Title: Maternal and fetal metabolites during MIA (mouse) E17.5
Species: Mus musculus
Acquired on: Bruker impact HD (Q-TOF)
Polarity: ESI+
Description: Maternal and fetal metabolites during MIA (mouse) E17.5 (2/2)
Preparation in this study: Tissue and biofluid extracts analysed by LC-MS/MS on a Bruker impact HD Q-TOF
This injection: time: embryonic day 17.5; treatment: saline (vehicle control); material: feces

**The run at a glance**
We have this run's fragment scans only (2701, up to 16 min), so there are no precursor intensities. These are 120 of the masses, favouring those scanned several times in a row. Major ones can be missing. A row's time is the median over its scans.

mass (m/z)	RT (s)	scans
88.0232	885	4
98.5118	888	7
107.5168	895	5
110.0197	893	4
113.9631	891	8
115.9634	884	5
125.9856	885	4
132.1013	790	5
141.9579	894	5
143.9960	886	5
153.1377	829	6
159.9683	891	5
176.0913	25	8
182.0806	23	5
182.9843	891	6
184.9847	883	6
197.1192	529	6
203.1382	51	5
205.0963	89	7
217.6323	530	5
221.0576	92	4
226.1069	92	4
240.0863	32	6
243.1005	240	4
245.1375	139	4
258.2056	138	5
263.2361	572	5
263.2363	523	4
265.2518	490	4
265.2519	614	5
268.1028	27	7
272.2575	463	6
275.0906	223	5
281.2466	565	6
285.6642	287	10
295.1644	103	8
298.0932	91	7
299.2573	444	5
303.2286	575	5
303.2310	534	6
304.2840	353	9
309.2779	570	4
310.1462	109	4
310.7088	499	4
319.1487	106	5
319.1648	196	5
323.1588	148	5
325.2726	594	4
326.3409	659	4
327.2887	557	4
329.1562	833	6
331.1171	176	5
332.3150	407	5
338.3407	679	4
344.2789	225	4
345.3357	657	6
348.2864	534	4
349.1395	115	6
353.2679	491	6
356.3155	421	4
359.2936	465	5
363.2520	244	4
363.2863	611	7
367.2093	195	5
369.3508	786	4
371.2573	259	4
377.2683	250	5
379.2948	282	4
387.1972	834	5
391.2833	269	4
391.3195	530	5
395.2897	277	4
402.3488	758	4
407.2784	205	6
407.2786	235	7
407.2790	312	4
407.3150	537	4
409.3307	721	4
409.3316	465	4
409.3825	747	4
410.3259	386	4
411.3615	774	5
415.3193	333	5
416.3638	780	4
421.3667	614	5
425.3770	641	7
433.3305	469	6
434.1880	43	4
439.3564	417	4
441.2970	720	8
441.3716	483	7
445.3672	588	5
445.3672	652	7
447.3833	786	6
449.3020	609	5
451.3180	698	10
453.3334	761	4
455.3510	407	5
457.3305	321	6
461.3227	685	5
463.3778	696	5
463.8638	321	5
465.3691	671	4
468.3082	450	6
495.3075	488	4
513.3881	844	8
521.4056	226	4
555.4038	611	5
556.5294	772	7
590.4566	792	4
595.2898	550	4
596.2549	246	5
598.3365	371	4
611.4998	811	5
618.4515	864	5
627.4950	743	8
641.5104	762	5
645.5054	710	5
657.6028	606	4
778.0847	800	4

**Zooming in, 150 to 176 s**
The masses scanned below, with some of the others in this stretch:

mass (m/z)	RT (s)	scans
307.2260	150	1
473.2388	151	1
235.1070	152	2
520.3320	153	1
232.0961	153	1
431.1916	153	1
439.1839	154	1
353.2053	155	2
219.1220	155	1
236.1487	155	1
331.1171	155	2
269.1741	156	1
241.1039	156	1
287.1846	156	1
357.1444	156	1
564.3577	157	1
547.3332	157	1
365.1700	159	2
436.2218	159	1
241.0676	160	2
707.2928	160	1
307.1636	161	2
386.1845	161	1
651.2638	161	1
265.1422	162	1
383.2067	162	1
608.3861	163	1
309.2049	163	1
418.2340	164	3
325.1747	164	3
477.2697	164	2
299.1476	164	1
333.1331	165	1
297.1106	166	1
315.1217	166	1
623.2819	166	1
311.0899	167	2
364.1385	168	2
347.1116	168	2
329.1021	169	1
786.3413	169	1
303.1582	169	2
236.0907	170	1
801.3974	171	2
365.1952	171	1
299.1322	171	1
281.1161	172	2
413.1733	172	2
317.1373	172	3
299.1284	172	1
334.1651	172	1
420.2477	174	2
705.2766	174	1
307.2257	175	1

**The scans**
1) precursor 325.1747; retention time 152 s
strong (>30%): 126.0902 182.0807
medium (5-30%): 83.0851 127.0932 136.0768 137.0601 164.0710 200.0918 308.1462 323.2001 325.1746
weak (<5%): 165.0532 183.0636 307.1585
Best ion formula, uncertain: C16H25N2O5+. Confidence 0.58.
Assigned peaks: 325.1746 = C16H25N2O5+ precursor; 308.1462 = C16H22NO5+; 200.0918 = C9H14NO4+; 183.0636 = C9H11O4+; 182.0807 = C9H12NO3+; 165.0532 = C9H9O3+; 164.0710 = C9H10NO2+; 137.0601 = C8H9O2+; 126.0902 = C7H12NO+; 83.0851 = C6H11+

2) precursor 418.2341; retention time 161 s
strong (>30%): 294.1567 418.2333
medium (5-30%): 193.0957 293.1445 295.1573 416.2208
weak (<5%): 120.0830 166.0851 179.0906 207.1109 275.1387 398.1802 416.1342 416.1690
Likely formula C23H27N7O ([M+H]+, ion C23H28N7O+). Confidence 0.83.
Ranked candidates for C23H27N7O [M+H]+: O=C1NCC2(CCCC2)n2c1cc1cnc(Nc3ccc(N4CCCCC4)cn3)nc12: 0.20; none of these: 0.80
Assigned peaks: 418.2333 = C23H28N7O+ precursor; 193.0957 = C8H11N5O+•; 166.0851 = C7H10N4O+•

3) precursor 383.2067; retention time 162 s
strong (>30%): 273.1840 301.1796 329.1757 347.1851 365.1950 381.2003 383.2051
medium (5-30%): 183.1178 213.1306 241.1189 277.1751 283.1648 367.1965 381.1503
Precursor loses H2O to 365.1950, 2 H2O to 347.1851, 3 H2O to 329.1757. Formula: undetermined. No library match.

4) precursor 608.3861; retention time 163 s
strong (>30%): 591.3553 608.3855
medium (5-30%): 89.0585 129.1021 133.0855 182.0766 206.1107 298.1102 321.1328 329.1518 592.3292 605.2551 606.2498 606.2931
Precursor loses NH3 to 591.3553. Fragments with one fitting formula: 129.1021 C6H13N2O+, 89.0585 C4H9O2+. Formula: undetermined. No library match.

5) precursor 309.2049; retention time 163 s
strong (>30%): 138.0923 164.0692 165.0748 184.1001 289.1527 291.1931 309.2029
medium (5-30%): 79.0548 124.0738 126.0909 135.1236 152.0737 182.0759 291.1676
Best ion formula, uncertain: C18H29O4+. This spectrum alone may not be enough to confirm it. Much of the strong signal is not assigned to this ion.

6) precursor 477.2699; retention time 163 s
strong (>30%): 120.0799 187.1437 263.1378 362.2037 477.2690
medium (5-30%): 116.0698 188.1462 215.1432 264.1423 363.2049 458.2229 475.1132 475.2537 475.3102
Likely formula C24H36N4O6 ([M+H]+, ion C24H37N4O6+). Confidence 0.93.
Ranked candidates for C24H36N4O6 [M+H]+: CCC(C)C(NC(=O)C(N)C(C)O)C(=O)NC(Cc1ccccc1)C(=O)N1CCCC1C(=O)O (in silico): 0.11; CC(C)CC(NC(=O)C(N)C(C)O)C(=O)NC(Cc1ccccc1)C(=O)N1CCCC1C(=O)O (in silico): 0.06; none of these: 0.83
Assigned peaks: 477.2690 = C24H37N4O6+ precursor; 362.2037 = C19H28N3O4+; 263.1378 = C14H19N2O3+; 215.1432 = C15H19O+; 187.1437 = C9H19N2O2+; 120.0799 = C8H10N+; 116.0698 = C5H10NO2+

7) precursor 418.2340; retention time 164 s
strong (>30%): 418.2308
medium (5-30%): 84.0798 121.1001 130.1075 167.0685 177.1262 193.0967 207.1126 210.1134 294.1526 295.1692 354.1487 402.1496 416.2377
Best ion formula, uncertain: C23H28N7O+. This scan alone may not settle the call.

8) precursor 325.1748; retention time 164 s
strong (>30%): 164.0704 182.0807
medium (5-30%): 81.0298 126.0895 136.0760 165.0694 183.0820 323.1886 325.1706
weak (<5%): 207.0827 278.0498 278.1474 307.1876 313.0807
Best ion formula, uncertain: C16H25N2O5+. Another ion of the same compound would help confirm this. Confidence 0.61.
Assigned peaks: 325.1706 = C16H25N2O5+ precursor; 182.0807 = C9H12NO3+; 165.0694 = C13H9+; 164.0704 = C9H10NO2+; 136.0760 = C8H10NO+

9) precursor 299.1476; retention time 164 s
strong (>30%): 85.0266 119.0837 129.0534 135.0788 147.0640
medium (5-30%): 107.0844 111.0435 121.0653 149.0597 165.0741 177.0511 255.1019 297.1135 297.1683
Best ion formula, uncertain: C15H23O6+.

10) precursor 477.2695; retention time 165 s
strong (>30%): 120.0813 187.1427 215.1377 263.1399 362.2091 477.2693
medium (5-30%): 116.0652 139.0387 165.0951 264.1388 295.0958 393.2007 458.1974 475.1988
Best ion formula, uncertain: C24H37N4O6+. Confidence 0.83.
Ranked candidates for C24H36N4O6 [M+H]+: CCC(C)C(NC(=O)C(N)C(C)O)C(=O)NC(Cc1ccccc1)C(=O)N1CCCC1C(=O)O (in silico): 0.05; CC(C)CC(NC(=O)C(N)C(C)O)C(=O)NC(Cc1ccccc1)C(=O)N1CCCC1C(=O)O (in silico): 0.04; CNCCCCC(NC(=O)C(C)O)C(=O)NC(Cc1ccccc1)C(=O)N1CCCC1C(=O)O (in silico): 0.03; none of these: 0.88
Assigned peaks: 477.2693 = C24H37N4O6+ precursor; 393.2007 = C20H29N2O6+; 215.1377 = C10H19N2O3+; 187.1427 = C9H19N2O2+; 139.0387 = C7H7O3+; 120.0813 = C8H10N+

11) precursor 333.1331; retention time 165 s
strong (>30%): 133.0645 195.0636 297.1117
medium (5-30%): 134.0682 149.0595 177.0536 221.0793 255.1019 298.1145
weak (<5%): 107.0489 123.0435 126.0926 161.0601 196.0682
Likely formula C18H20O6 ([M+H]+, ion C18H21O6+). Confidence 0.84.
Assigned peaks: 297.1117 = C18H17O4+; 255.1019 = C16H15O3+; 221.0793 = C12H13O4+; 195.0636 = C10H11O4+; 177.0536 = C10H9O3+; 149.0595 = C9H9O2+; 133.0645 = C9H9O+; 107.0489 = C7H7O+

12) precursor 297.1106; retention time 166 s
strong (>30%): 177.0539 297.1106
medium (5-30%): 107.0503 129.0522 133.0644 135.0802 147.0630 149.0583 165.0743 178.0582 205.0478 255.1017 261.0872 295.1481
Appears at about the same time as scan 11, and together they fit one molecule, C18H20O6, as [M+H]+ there and [M+H-2H2O]+ here. The ion is then C18H17O4+.
Ranked candidates for C18H16O4 [M+H]+: C=CCc1ccc2c(c1O)C(=O)CC(c1ccccc1O)O2: 0.07; COc1cc(C=CC(=O)C=C(O)c2ccccc2)ccc1O: 0.06; none of these: 0.87
Assigned peaks: 297.1106 = C18H17O4+ precursor; 255.1017 = C16H15O3+; 205.0478 = C11H9O4+; 177.0539 = C10H9O3+; 149.0583 = C9H9O2+; 135.0802 = C9H11O+; 133.0644 = C9H9O+

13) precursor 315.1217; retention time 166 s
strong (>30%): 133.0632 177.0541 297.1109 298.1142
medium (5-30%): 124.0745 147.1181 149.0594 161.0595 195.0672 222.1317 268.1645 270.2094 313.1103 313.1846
Appears at about the same time as scan 11, and together they fit one molecule, C18H20O6, as [M+H]+ there and [M+H-H2O]+ here. The ion is then C18H19O5+.
Assigned peaks: 297.1109 = C18H17O4+; 177.0541 = C10H9O3+; 161.0595 = C10H9O2+; 149.0594 = C9H9O2+; 133.0632 = C9H9O+

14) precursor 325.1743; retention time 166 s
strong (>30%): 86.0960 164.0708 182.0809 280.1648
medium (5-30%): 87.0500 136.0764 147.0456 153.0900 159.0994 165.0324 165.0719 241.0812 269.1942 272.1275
Best ion formula, uncertain: C16H25N2O5+. This spectrum alone may not be enough to confirm it.

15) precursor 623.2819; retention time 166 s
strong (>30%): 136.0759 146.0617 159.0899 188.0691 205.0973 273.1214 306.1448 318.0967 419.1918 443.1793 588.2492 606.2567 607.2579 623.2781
Precursor loses NH3 to 606.2567. Fragments with one fitting formula: 136.0759 C8H10NO+. Formula: undetermined. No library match.

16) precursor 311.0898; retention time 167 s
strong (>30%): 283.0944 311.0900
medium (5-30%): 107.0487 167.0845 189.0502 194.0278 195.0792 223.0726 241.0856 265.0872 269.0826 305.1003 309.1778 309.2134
Ion formula C18H15O5+; adduct and structure open. Confidence 0.94.
Assigned peaks: 311.0900 = C18H15O5+ precursor; 283.0944 = C17H15O4+; 241.0856 = C15H13O3+; 195.0792 = C14H11O+; 167.0845 = C13H11+; 107.0487 = C7H7O+

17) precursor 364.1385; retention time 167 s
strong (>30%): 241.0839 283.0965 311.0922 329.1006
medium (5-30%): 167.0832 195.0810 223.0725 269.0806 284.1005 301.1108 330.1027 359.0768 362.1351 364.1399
Ion formula C18H22NO7+; adduct and structure open. Confidence 0.93.
Assigned peaks: 364.1399 = C18H22NO7+ precursor; 329.1006 = C18H17O6+; 311.0922 = C18H15O5+; 283.0965 = C17H15O4+; 269.0806 = C16H13O4+; 241.0839 = C15H13O3+

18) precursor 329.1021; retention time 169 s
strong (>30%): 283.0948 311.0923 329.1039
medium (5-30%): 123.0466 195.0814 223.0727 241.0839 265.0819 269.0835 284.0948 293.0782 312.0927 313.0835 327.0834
Precursor loses H2O to 311.0923, CH2O2 to 283.0948. Formula: undetermined. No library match.

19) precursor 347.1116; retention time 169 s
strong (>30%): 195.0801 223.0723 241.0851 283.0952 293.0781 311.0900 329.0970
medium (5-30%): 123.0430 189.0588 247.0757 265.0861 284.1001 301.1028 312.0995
Likely formula C18H18O7 ([M+H]+, ion C18H19O7+). Confidence 0.94.
Assigned peaks: 312.0995 = C18H16O5+•; 311.0900 = C18H15O5+; 293.0781 = C18H13O4+; 283.0952 = C17H15O4+; 265.0861 = C17H13O3+; 247.0757 = C17H11O2+; 241.0851 = C15H13O3+; 195.0801 = C14H11O+; 123.0430 = C7H7O2+

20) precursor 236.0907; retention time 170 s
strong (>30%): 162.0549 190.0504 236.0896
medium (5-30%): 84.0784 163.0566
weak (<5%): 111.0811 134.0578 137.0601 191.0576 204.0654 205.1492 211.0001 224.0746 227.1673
Best ion formula, uncertain: C12H14NO4+. This spectrum alone may not be enough to confirm it. Confidence 0.68.
Assigned peaks: 236.0896 = C12H14NO4+ precursor; 204.0654 = C11H10NO3+; 162.0549 = C9H8NO2+; 137.0601 = C8H9O2+

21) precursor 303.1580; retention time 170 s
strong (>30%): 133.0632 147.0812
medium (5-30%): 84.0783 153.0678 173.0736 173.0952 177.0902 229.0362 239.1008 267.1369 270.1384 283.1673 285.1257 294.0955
Likely formula C18H22O4 ([M+H]+, ion C18H23O4+).

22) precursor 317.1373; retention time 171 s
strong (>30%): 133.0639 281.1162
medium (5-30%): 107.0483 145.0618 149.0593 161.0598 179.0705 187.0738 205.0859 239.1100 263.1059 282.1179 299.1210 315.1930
Likely formula C18H20O5 ([M+H]+, ion C18H21O5+). Confidence 0.97.
Assigned peaks: 281.1162 = C18H17O3+; 263.1059 = C18H15O2+; 205.0859 = C12H13O3+; 187.0738 = C12H11O2+; 179.0705 = C10H11O3+; 161.0598 = C10H9O2+; 149.0593 = C9H9O2+; 133.0639 = C9H9O+; 107.0483 = C7H7O+

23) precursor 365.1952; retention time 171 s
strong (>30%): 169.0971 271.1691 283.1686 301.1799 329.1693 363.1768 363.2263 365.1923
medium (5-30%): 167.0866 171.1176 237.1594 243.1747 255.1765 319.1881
Likely formula C20H28O6 ([M+H]+, ion C20H29O6+).

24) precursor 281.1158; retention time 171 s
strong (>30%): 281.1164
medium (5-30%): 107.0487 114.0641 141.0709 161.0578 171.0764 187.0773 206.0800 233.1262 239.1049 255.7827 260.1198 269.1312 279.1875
Ion formula C18H17O3+; adduct and structure open. This scan alone may not settle the call.

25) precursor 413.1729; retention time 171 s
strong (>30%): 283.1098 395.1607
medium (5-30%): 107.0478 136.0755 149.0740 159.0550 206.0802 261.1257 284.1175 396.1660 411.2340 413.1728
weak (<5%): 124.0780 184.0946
Likely formula C19H28N2O6S ([M+H]+, ion C19H29N2O6S+). Confidence 0.94.
Ranked candidates for C19H28N2O6S [M+H]+: CC(C)(CO)C(O)C(=O)NCCC(=O)NCCSC(=O)Cc1ccc(O)cc1 (in silico): 0.19; none of these: 0.81
Assigned peaks: 413.1728 = C19H29N2O6S+ precursor; 395.1607 = C19H27N2O5S+; 284.1175 = C13H20N2O3S+•; 283.1098 = C13H19N2O3S+; 261.1257 = C11H21N2O3S+; 206.0802 = C11H12NO3+; 159.0550 = C9H7N2O+; 149.0740 = C5H13N2OS+; 136.0755 = C8H10NO+; 107.0478 = C7H7O+

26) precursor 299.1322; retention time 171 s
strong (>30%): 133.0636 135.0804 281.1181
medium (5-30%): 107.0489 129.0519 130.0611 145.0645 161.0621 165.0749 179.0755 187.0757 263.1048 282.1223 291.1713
Fragments with one fitting formula: 135.0804 C9H11O+. Formula: undetermined. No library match.

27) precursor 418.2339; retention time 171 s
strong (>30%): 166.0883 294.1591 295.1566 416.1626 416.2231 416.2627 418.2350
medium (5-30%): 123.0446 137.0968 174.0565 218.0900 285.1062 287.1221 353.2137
Best ion formula, uncertain: C23H28N7O+. This scan alone may not settle the call.

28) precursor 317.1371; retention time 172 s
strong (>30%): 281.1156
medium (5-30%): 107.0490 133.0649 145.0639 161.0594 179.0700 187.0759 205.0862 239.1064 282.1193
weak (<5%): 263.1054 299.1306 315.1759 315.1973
Likely formula C18H20O5 ([M+H]+, ion C18H21O5+). Confidence 0.97.
Assigned peaks: 281.1156 = C18H17O3+; 263.1054 = C18H15O2+; 239.1064 = C16H15O2+; 205.0862 = C12H13O3+; 179.0700 = C10H11O3+; 161.0594 = C10H9O2+; 145.0639 = C10H9O+; 133.0649 = C9H9O+; 107.0490 = C7H7O+

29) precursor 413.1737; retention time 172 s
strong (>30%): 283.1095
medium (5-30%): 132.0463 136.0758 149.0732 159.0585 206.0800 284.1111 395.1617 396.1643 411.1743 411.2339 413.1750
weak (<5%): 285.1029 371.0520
Likely formula C19H28N2O6S ([M+H]+, ion C19H29N2O6S+). Confidence 0.94.
Ranked candidates for C19H28N2O6S [M+H]+: CC(C)(CO)C(O)C(=O)NCCC(=O)NCCSC(=O)Cc1ccc(O)cc1 (in silico): 0.19; none of these: 0.81
Assigned peaks: 413.1750 = C19H29N2O6S+ precursor; 395.1617 = C19H27N2O5S+; 285.1029 = C16H17N2OS+; 283.1095 = C13H19N2O3S+; 206.0800 = C11H12NO3+; 159.0585 = C6H11N2OS+; 149.0732 = C5H13N2OS+; 136.0758 = C8H10NO+; 132.0463 = C5H10NOS+

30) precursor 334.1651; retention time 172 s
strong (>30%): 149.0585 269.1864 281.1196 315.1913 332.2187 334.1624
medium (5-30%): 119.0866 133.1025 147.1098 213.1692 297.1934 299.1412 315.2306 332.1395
Best ion formula, uncertain: C18H24NO5+. Another ion of the same compound would help confirm this. Much of the strong signal is not assigned to this ion.

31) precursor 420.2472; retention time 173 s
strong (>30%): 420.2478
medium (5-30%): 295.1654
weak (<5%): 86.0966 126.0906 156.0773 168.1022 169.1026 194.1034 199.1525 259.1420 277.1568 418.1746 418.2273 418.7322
Fragments with one fitting formula: 168.1022 C9H14NO2+, 86.0966 C5H12N+. Formula: undetermined. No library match.

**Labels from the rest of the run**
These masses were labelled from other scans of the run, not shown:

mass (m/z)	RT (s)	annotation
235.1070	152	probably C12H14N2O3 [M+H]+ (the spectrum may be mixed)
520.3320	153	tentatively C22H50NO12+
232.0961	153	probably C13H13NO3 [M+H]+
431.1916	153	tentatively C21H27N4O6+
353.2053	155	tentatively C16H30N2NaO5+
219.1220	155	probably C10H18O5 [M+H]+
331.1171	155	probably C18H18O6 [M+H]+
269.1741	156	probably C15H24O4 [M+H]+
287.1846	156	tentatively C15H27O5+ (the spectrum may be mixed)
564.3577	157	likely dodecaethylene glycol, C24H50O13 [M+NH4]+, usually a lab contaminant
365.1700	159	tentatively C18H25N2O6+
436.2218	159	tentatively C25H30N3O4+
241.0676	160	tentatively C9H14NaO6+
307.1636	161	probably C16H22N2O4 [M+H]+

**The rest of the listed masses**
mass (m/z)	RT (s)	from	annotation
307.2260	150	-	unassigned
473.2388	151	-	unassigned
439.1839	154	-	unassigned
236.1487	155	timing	probably [M+NH4]+ of the molecule that gives 219.1220 (C10H18O5)
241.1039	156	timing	probably [M+Na]+ of the molecule that gives 219.1220 (C10H18O5)
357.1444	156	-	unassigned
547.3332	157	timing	probably [M+H]+ of the molecule that gives 564.3577 (likely dodecaethylene glycol), usually a lab contaminant
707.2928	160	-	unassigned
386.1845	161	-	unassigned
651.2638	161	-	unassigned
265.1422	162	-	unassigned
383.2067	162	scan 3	unassigned
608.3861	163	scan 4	unassigned
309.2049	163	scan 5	tentatively C18H29O4+ (the spectrum may be mixed)
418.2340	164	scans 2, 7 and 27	probably C23H27N7O [M+H]+
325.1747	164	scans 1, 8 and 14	tentatively C16H25N2O5+
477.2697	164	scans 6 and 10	probably C24H36N4O6 [M+H]+
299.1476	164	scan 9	tentatively C15H23O6+
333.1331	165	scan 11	probably C18H20O6 [M+H]+
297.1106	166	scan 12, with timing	probably [M+H-2H2O]+ of the molecule that gives 333.1331 (C18H20O6)
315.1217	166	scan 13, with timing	probably [M+H-H2O]+ of the molecule that gives 333.1331 (C18H20O6)
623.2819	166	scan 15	unassigned
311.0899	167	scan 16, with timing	probably [M+H-2H2O]+ of the molecule that gives 347.1116 (C18H18O7)
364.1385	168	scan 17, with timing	probably [M+NH4]+ of the molecule that gives 347.1116 (C18H18O7)
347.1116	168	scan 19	probably C18H18O7 [M+H]+
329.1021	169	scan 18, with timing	probably [M+H-H2O]+ of the molecule that gives 347.1116 (C18H18O7)
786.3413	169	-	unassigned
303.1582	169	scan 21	probably C18H22O4 [M+H]+
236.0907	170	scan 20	tentatively C12H14NO4+
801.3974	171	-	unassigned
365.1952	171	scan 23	probably C20H28O6 [M+H]+
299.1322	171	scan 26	unassigned
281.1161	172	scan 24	probably C18H17O3+
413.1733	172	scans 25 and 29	probably C19H28N2O6S [M+H]+
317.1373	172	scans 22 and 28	probably C18H20O5 [M+H]+
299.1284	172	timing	probably [M+H-H2O]+ of the molecule that gives 317.1373 (C18H20O5)
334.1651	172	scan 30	tentatively C18H24NO5+ (the spectrum may be mixed)
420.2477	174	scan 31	unassigned
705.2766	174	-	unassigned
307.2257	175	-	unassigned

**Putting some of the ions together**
- At 155 s, 3 masses probably come from one molecule, C10H18O5: 219.1220 [M+H]+, 241.1039 [M+Na]+ and 236.1487 [M+NH4]+.
- At 157 s, 2 masses probably come from one molecule, likely dodecaethylene glycol (C24H50O13), usually a lab contaminant: 564.3577 [M+NH4]+ and 547.3332 [M+H]+.
- At 165 s, 3 masses probably come from one molecule, C18H20O6: 333.1331 [M+H]+, 315.1217 [M+H-H2O]+ and 297.1106 [M+H-2H2O]+.
- At 168 s, 4 masses probably come from one molecule, C18H18O7: 347.1116 [M+H]+, 364.1385 [M+NH4]+, 329.1021 [M+H-H2O]+ and 311.0899 [M+H-2H2O]+.
- At 172 s, 2 masses probably come from one molecule, C18H20O5: 317.1373 [M+H]+ and 299.1284 [M+H-H2O]+.